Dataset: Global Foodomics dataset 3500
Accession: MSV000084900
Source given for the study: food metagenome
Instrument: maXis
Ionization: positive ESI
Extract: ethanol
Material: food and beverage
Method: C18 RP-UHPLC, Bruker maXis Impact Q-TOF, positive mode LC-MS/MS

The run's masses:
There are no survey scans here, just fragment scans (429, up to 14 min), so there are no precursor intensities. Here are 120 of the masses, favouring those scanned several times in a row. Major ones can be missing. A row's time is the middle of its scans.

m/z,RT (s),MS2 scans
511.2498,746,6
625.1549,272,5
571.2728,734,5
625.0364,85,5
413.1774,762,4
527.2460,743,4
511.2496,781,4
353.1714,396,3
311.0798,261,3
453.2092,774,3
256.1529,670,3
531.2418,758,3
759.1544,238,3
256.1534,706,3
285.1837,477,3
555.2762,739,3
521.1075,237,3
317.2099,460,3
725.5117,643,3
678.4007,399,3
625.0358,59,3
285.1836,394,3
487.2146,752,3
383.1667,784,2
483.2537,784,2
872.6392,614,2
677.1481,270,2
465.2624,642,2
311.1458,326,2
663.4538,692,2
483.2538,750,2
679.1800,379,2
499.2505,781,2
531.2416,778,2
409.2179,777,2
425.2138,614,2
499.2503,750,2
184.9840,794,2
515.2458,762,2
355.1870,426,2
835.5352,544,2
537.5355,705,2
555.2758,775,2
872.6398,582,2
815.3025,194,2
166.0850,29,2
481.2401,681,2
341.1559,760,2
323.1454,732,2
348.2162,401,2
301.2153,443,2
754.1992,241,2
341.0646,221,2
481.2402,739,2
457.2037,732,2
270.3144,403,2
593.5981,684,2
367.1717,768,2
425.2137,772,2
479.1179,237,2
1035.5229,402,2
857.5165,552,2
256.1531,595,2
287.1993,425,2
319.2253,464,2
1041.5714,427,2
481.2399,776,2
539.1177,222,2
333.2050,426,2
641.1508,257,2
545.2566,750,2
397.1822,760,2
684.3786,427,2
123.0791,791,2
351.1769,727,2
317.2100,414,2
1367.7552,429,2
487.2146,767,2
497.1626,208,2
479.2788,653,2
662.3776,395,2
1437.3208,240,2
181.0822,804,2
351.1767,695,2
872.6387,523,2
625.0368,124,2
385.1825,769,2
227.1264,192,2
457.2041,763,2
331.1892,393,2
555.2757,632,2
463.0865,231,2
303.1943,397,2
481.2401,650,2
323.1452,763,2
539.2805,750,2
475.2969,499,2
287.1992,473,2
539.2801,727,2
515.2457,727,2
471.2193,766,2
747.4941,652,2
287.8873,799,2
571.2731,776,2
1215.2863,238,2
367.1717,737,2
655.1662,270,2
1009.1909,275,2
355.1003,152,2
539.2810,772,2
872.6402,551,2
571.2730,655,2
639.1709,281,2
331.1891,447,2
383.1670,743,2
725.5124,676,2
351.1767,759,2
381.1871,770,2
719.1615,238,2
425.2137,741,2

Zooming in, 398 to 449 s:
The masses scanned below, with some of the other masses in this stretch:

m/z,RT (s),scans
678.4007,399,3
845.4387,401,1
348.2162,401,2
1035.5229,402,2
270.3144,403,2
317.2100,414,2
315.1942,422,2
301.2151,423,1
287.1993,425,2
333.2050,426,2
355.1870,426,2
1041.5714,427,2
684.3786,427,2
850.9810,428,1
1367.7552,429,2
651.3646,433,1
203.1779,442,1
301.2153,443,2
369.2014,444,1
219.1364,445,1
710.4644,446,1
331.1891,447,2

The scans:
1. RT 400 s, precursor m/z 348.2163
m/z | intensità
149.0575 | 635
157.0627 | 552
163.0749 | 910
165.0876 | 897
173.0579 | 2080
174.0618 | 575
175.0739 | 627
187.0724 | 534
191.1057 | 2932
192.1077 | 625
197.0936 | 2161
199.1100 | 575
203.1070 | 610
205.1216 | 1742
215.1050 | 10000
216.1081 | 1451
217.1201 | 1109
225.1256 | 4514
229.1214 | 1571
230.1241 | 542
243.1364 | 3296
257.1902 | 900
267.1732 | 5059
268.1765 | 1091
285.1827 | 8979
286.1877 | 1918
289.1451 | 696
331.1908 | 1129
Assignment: [M+NH4]+ of C20H26O4; probably Carnosol, CC(C)c1cc2c(c(O)c1O)C13CCCC(C)(C)C1CC2OC3=O or a near isomer. Confidence 0.80.
Peaks: 149.0575 = C9H9O2+ | 157.0627 = C11H9O+ | 163.0749 = C10H11O2+ | 165.0876 = C10H13O2+ | 173.0579 = C11H9O2+ | 175.0739 = C11H11O2+ | 187.0724 = C12H11O2+ | 191.1057 = C12H15O2+ | 199.1100 = C14H15O+ | 203.1070 = C13H15O2+ | 205.1216 = C13H17O2+ | 215.1050 = C14H15O2+ | 217.1201 = C14H17O2+ | 229.1214 = C15H17O2+ | 243.1364 = C16H19O2+ | 257.1902 = C18H25O+ | 267.1732 = C19H23O+ | 285.1827 = C19H25O2+ | 331.1908 = C20H27O4+
Ranked candidates for C20H26O4 [M+NH4]+: 49% Carnosol, CC(C)c1cc2c(c(O)c1O)C13CCCC(C)(C)C1CC2OC3=O | 12% CC(C)c1cc(O)c2c(c1O)C1CC3C(C)(C)CCCC23C(=O)O1 | 5% CC(C)c1c(O)cc2c(c1O)C1CC3C(C)(C)CCCC23C(=O)O1 | 34% something else

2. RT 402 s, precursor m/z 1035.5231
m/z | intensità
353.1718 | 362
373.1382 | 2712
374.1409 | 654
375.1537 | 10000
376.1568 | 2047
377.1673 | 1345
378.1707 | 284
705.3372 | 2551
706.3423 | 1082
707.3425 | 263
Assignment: A weak lead: LPG 18:3, C24H43O9P, [2M+Na]+. Another ion of the same compound would help confirm this. Confidence 0.56.

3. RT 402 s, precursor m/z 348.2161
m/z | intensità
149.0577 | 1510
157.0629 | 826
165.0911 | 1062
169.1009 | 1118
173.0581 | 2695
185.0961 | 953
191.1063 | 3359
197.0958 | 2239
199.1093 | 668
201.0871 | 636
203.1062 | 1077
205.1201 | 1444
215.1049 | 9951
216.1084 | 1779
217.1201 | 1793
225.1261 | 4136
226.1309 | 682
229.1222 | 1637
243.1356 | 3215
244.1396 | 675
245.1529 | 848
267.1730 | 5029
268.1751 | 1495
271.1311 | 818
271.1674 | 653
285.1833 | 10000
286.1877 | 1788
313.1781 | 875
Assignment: [M+NH4]+ of C20H26O4; probably Carnosol, CC(C)c1cc2c(c(O)c1O)C13CCCC(C)(C)C1CC2OC3=O or a near isomer. Confidence 0.79.
Peaks: 149.0577 = C9H9O2+ | 157.0629 = C11H9O+ | 165.0911 = C10H13O2+ | 169.1009 = C13H13+ | 173.0581 = C11H9O2+ | 185.0961 = C13H13O+ | 191.1063 = C12H15O2+ | 199.1093 = C14H15O+ | 201.0871 = C13H13O2+ | 203.1062 = C13H15O2+ | 205.1201 = C13H17O2+ | 215.1049 = C14H15O2+ | 217.1201 = C14H17O2+ | 229.1222 = C15H17O2+ | 243.1356 = C16H19O2+ | 245.1529 = C16H21O2+ | 267.1730 = C19H23O+ | 271.1311 = C17H19O3+ | 271.1674 = C18H23O2+ | 285.1833 = C19H25O2+ | 313.1781 = C20H25O3+
Ranked candidates for C20H26O4 [M+NH4]+: 48% Carnosol, CC(C)c1cc2c(c(O)c1O)C13CCCC(C)(C)C1CC2OC3=O | 12% CC(C)c1cc(O)c2c(c1O)C1CC3C(C)(C)CCCC23C(=O)O1 | 5% CC(C)c1c(O)cc2c(c1O)C1CC3C(C)(C)CCCC23C(=O)O1 | 35% something else

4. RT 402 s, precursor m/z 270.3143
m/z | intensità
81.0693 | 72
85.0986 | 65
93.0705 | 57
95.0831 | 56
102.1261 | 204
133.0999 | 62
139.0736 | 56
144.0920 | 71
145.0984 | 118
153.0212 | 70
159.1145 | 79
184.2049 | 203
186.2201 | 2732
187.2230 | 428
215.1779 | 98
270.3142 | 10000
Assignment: The ion is C18H40N+. Confidence 1.00.
Peaks: 102.1261 = C6H16N+ | 184.2049 = C12H26N+ | 186.2201 = C12H28N+ | 270.3142 = C18H40N+ (precursor)

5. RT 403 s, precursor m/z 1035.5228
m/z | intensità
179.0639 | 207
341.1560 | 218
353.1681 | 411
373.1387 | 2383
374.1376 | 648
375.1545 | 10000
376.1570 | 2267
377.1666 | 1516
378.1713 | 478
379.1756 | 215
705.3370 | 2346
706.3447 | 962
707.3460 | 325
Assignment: A weak lead: LPG 18:3, C24H43O9P, [2M+Na]+. Another ion of the same compound would help confirm this. Confidence 0.58.

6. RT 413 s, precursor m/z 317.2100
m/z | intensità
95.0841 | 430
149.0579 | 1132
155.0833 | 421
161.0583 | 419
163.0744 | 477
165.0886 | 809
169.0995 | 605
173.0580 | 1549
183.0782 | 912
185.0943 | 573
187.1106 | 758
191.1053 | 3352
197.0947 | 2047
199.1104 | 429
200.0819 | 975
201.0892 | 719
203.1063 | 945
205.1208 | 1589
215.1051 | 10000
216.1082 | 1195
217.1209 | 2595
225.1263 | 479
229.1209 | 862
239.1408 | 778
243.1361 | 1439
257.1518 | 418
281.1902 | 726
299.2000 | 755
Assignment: The ion is C20H29O3+. Confidence 1.00.
Peaks: 95.0841 = C7H11+ | 149.0579 = C9H9O2+ | 155.0833 = C12H11+ | 161.0583 = C10H9O2+ | 163.0744 = C10H11O2+ | 165.0886 = C10H13O2+ | 169.0995 = C13H13+ | 173.0580 = C11H9O2+ | 185.0943 = C13H13O+ | 187.1106 = C13H15O+ | 191.1053 = C12H15O2+ | 199.1104 = C14H15O+ | 201.0892 = C13H13O2+ | 203.1063 = C13H15O2+ | 205.1208 = C13H17O2+ | 215.1051 = C14H15O2+ | 217.1209 = C14H17O2+ | 229.1209 = C15H17O2+ | 239.1408 = C17H19O+ | 243.1361 = C16H19O2+ | 257.1518 = C17H21O2+ | 281.1902 = C20H25O+ | 299.2000 = C20H27O2+

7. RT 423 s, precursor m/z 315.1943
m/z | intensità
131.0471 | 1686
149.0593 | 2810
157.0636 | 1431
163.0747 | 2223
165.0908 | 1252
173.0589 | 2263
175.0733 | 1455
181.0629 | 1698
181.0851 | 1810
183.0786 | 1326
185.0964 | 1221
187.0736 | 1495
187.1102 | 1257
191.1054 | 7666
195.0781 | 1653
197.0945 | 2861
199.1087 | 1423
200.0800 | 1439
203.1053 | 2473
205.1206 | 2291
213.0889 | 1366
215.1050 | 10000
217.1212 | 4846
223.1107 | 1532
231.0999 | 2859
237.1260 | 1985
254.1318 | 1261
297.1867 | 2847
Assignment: The ion is C20H27O3+. Confidence 1.00.
Peaks: 131.0471 = C9H7O+ | 149.0593 = C9H9O2+ | 157.0636 = C11H9O+ | 163.0747 = C10H11O2+ | 165.0908 = C10H13O2+ | 173.0589 = C11H9O2+ | 175.0733 = C11H11O2+ | 183.0786 = C13H11O+ | 185.0964 = C13H13O+ | 187.0736 = C12H11O2+ | 187.1102 = C13H15O+ | 191.1054 = C12H15O2+ | 197.0945 = C14H13O+ | 199.1087 = C14H15O+ | 203.1053 = C13H15O2+ | 205.1206 = C13H17O2+ | 213.0889 = C14H13O2+ | 215.1050 = C14H15O2+ | 217.1212 = C14H17O2+ | 231.0999 = C14H15O3+ | 237.1260 = C17H17O+

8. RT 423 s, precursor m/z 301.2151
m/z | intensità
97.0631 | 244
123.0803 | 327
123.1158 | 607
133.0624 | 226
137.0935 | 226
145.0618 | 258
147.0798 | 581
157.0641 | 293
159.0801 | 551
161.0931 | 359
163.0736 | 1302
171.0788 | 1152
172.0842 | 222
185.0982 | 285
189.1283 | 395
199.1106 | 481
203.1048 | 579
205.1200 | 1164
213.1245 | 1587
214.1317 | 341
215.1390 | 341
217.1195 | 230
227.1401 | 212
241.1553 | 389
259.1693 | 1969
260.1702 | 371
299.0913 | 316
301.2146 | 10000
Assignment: The ion is C20H29O2+. Confidence 1.00.
Peaks: 97.0631 = C6H9O+ | 123.0803 = C8H11O+ | 123.1158 = C9H15+ | 133.0624 = C9H9O+ | 137.0935 = C9H13O+ | 145.0618 = C10H9O+ | 147.0798 = C10H11O+ | 157.0641 = C11H9O+ | 159.0801 = C11H11O+ | 161.0931 = C11H13O+ | 163.0736 = C10H11O2+ | 171.0788 = C12H11O+ | 199.1106 = C14H15O+ | 203.1048 = C13H15O2+ | 205.1200 = C13H17O2+ | 213.1245 = C15H17O+ | 215.1390 = C15H19O+ | 217.1195 = C14H17O2+ | 227.1401 = C16H19O+ | 241.1553 = C17H21O+ | 259.1693 = C17H23O2+ | 301.2146 = C20H29O2+ (precursor)

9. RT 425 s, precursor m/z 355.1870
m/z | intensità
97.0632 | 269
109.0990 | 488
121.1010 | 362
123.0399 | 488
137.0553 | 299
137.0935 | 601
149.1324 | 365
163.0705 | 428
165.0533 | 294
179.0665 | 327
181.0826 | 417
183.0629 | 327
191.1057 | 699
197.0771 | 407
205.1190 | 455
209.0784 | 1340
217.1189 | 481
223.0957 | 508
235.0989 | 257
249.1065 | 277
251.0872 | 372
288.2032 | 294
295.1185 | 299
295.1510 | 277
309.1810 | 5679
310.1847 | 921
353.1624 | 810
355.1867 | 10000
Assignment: Best ion formula, uncertain: C20H28NaO4+. A better scan would help confirm this. Confidence 0.68.
Peaks: 121.1010 = C9H13+ | 137.0553 = C6H10NaO2+ | 149.1324 = C11H17+ | 163.0705 = C8H12NaO2+ | 165.0533 = C9H9O3+ | 179.0665 = C8H12NaO3+ | 191.1057 = C12H15O2+ | 223.0957 = C12H15O4+ | 249.1065 = C12H18NaO4+ | 309.1810 = C19H26NaO2+ | 355.1867 = C20H28NaO4+ (precursor)

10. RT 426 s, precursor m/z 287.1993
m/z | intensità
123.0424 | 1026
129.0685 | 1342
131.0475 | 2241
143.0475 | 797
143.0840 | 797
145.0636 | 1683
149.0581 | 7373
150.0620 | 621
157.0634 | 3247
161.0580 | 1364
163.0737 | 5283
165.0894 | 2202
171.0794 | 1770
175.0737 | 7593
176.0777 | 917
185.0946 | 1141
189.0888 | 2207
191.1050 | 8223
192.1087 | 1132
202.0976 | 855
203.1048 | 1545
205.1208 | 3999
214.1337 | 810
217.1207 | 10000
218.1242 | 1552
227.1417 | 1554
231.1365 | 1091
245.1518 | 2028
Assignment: The ion is C19H27O2+. Confidence 1.00. Class: Prenol lipids.
Peaks: 129.0685 = C10H9+ | 131.0475 = C9H7O+ | 143.0475 = C10H7O+ | 143.0840 = C11H11+ | 145.0636 = C10H9O+ | 149.0581 = C9H9O2+ | 157.0634 = C11H9O+ | 161.0580 = C10H9O2+ | 163.0737 = C10H11O2+ | 165.0894 = C10H13O2+ | 171.0794 = C12H11O+ | 175.0737 = C11H11O2+ | 185.0946 = C13H13O+ | 189.0888 = C12H13O2+ | 191.1050 = C12H15O2+ | 203.1048 = C13H15O2+ | 205.1208 = C13H17O2+ | 217.1207 = C14H17O2+ | 227.1417 = C16H19O+ | 231.1365 = C15H19O2+ | 245.1518 = C16H21O2+

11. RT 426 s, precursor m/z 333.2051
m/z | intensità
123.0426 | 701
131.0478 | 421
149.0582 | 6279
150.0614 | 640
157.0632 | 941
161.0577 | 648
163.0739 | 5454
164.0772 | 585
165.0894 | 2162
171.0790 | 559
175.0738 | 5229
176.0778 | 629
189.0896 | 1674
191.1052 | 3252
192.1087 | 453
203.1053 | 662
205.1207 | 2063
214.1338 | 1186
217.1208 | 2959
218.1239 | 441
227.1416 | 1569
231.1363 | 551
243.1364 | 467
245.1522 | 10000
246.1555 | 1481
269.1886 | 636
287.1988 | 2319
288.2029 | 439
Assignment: Tentatively Carnosic acid, CC(C)c1cc2c(c(O)c1O)C1(C(=O)O)CCCC(C)(C)C1CC2 (C20H28O4, [M+H]+). Confidence 0.52.
Peaks: 131.0478 = C9H7O+ | 149.0582 = C9H9O2+ | 157.0632 = C11H9O+ | 161.0577 = C10H9O2+ | 163.0739 = C10H11O2+ | 165.0894 = C10H13O2+ | 171.0790 = C12H11O+ | 175.0738 = C11H11O2+ | 189.0896 = C12H13O2+ | 191.1052 = C12H15O2+ | 203.1053 = C13H15O2+ | 205.1207 = C13H17O2+ | 217.1208 = C14H17O2+ | 227.1416 = C16H19O+ | 231.1363 = C15H19O2+ | 243.1364 = C16H19O2+ | 245.1522 = C16H21O2+ | 269.1886 = C19H25O+ | 287.1988 = C19H27O2+
Ranked candidates for C20H28O4 [M+H]+: 52% Carnosic acid, CC(C)c1cc2c(c(O)c1O)C1(C(=O)O)CCCC(C)(C)C1CC2 | 9% CC(C)c1cc(O)c2c(c1O)CCC1C(C)(C)CCCC21C(=O)O | 9% CC(C)c1cc2c(c(O)c1O)C1(OC=O)CCCC(C)(C)C1CC2 | 30% something else

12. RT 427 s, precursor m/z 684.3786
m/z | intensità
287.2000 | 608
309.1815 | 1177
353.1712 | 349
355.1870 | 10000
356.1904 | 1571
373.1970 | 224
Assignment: Candidate ion formulas, none certain: C31H58NO15+ 0.14. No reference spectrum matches.

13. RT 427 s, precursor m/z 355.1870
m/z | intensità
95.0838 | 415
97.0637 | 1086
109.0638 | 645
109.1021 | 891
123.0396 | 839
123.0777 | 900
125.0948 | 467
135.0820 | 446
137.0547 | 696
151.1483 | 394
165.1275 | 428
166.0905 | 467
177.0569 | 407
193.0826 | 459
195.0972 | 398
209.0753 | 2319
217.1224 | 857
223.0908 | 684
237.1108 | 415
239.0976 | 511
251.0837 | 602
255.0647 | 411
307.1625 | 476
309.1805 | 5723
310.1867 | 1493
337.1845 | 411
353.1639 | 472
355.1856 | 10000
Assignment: Comes out with scan 11, and the two masses fit one molecule, C20H28O4, as [M+H]+ there and [M+Na]+ here. That would make the ion C20H28NaO4+.
Peaks: 97.0637 = C6H9O+ | 109.0638 = C7H9O+ | 109.1021 = C8H13+ | 125.0948 = C8H13O+ | 137.0547 = C6H10NaO2+ | 151.1483 = C11H19+ | 165.1275 = C11H17O+ | 195.0972 = C9H16NaO3+ | 217.1224 = C14H17O2+ | 223.0908 = C10H16NaO4+ | 307.1625 = C19H24NaO2+ | 309.1805 = C19H26NaO2+ | 355.1856 = C20H28NaO4+ (precursor)
Ranked candidates for C20H28O4 [M+Na]+: 26% Carnosic acid, CC(C)c1cc2c(c(O)c1O)C1(C(=O)O)CCCC(C)(C)C1CC2 | 74% something else

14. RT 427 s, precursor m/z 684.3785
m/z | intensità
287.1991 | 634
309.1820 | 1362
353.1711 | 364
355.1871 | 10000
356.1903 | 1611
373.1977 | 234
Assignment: Candidate ion formulas, none certain: C31H58NO15+ 0.13. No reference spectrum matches.

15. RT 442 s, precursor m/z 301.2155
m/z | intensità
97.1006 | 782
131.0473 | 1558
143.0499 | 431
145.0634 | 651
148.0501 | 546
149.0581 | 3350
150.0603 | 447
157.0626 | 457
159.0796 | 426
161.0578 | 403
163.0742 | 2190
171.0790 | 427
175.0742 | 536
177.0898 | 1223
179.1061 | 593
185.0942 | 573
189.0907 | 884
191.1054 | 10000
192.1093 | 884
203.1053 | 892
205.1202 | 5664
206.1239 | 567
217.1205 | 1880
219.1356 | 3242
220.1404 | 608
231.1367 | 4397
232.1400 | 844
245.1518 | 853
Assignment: The ion is C20H29O2+. Confidence 1.00.
Peaks: 97.1006 = C7H13+ | 131.0473 = C9H7O+ | 145.0634 = C10H9O+ | 149.0581 = C9H9O2+ | 157.0626 = C11H9O+ | 159.0796 = C11H11O+ | 161.0578 = C10H9O2+ | 163.0742 = C10H11O2+ | 171.0790 = C12H11O+ | 175.0742 = C11H11O2+ | 177.0898 = C11H13O2+ | 179.1061 = C11H15O2+ | 185.0942 = C13H13O+ | 189.0907 = C12H13O2+ | 191.1054 = C12H15O2+ | 203.1053 = C13H15O2+ | 205.1202 = C13H17O2+ | 217.1205 = C14H17O2+ | 219.1356 = C14H19O2+ | 231.1367 = C15H19O2+ | 245.1518 = C16H21O2+

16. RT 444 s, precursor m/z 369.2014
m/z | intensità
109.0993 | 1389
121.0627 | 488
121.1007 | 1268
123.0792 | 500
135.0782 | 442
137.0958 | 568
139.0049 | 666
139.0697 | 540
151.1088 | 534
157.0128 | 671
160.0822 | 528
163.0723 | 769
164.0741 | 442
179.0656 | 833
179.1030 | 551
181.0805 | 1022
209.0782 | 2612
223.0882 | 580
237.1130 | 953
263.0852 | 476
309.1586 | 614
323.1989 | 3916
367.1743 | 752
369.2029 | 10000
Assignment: The ion is C21H30NaO4+. A better scan would help confirm this. Confidence 0.92.
Peaks: 121.1007 = C9H13+ | 123.0792 = C8H11O+ | 137.0958 = C9H13O+ | 179.0656 = C8H12NaO3+ | 323.1989 = C20H28NaO2+ | 369.2029 = C21H30NaO4+ (precursor)
Ranked candidates for C21H30O4 [M+Na]+: 7% Corticosterone, CC12CCC(=O)C=C1CCC1C2C(O)CC2(C)C(C(=O)CO)CCC12 | 5% Algestone, CC(=O)C1(O)C(O)CC2C3CCC4=CC(=O)CCC4(C)C3CCC21C | 88% something else

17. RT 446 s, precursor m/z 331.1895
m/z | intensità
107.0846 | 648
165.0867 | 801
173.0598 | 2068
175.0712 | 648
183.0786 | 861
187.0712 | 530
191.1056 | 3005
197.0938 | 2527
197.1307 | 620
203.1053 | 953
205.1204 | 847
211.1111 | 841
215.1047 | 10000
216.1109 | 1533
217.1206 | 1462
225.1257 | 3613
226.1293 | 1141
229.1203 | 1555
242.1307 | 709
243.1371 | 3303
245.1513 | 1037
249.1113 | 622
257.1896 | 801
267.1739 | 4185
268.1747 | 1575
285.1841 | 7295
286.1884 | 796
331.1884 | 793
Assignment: Tentatively CC(C)c1cc(O)c2c(c1O)C1CC3C(C)(C)CCCC23C(=O)O1 or a related isomer (C20H26O4, [M+H]+). Confidence 0.51.
Peaks: 107.0846 = C8H11+ | 173.0598 = C11H9O2+ | 183.0786 = C13H11O+ | 191.1056 = C12H15O2+ | 197.0938 = C14H13O+ | 197.1307 = C15H17+ | 203.1053 = C13H15O2+ | 205.1204 = C13H17O2+ | 211.1111 = C15H15O+ | 215.1047 = C14H15O2+ | 217.1206 = C14H17O2+ | 225.1257 = C16H17O+ | 229.1203 = C15H17O2+ | 243.1371 = C16H19O2+ | 245.1513 = C16H21O2+ | 249.1113 = C14H17O4+ | 257.1896 = C18H25O+ | 267.1739 = C19H23O+ | 285.1841 = C19H25O2+ | 331.1884 = C20H27O4+ (precursor)

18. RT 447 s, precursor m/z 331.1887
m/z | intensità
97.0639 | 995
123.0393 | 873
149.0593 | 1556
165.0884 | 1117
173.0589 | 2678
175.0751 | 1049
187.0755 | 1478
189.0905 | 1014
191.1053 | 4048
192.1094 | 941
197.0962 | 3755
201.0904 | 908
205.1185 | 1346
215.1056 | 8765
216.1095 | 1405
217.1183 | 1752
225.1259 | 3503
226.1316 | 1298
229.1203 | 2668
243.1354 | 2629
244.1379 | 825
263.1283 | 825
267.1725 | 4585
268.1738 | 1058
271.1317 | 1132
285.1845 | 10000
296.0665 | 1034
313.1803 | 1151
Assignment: Tentatively CC(C)c1cc(O)c2c(c1O)C1CC3C(C)(C)CCCC23C(=O)O1 or a related isomer (C20H26O4, [M+H]+). Confidence 0.51.
Peaks: 97.0639 = C6H9O+ | 149.0593 = C9H9O2+ | 165.0884 = C10H13O2+ | 173.0589 = C11H9O2+ | 175.0751 = C11H11O2+ | 187.0755 = C12H11O2+ | 189.0905 = C12H13O2+ | 191.1053 = C12H15O2+ | 197.0962 = C14H13O+ | 201.0904 = C13H13O2+ | 205.1185 = C13H17O2+ | 215.1056 = C14H15O2+ | 217.1183 = C14H17O2+ | 225.1259 = C16H17O+ | 229.1203 = C15H17O2+ | 243.1354 = C16H19O2+ | 263.1283 = C15H19O4+ | 267.1725 = C19H23O+ | 271.1317 = C17H19O3+ | 285.1845 = C19H25O2+ | 313.1803 = C20H25O3+

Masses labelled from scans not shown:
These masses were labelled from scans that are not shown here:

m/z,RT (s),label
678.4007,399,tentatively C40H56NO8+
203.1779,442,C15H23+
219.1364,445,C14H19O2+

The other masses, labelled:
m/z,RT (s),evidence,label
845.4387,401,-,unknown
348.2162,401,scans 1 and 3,"likely Carnosol or an isomer, C20H26O4 [M+NH4]+"
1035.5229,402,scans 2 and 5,"tentatively LPG 18:3, C24H43O9P [2M+Na]+"
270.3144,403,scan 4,C18H40N+
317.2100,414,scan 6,C20H29O3+
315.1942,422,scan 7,C20H27O3+
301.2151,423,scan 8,C20H29O2+
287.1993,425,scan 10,C19H27O2+
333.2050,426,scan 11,"tentatively Carnosic acid, C20H28O4 [M+H]+"
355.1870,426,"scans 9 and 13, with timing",probably [M+Na]+ of the molecule that gives 333.2050 (tentatively Carnosic acid)
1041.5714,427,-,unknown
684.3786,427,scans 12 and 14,unknown
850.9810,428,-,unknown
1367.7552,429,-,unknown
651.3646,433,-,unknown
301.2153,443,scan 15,C20H29O2+
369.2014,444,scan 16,probably C21H30NaO4+
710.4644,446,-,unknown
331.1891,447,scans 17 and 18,"tentatively CC(C)c1cc(O)c2c(c1O)C1CC3C(C)(C)CCCC23C(=O)O1 or an isomer, C20H26O4 [M+H]+"

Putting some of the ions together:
- At 426 s, 2 masses probably come from one molecule, tentatively Carnosic acid (C20H28O4): 333.2050 [M+H]+ and 355.1870 [M+Na]+.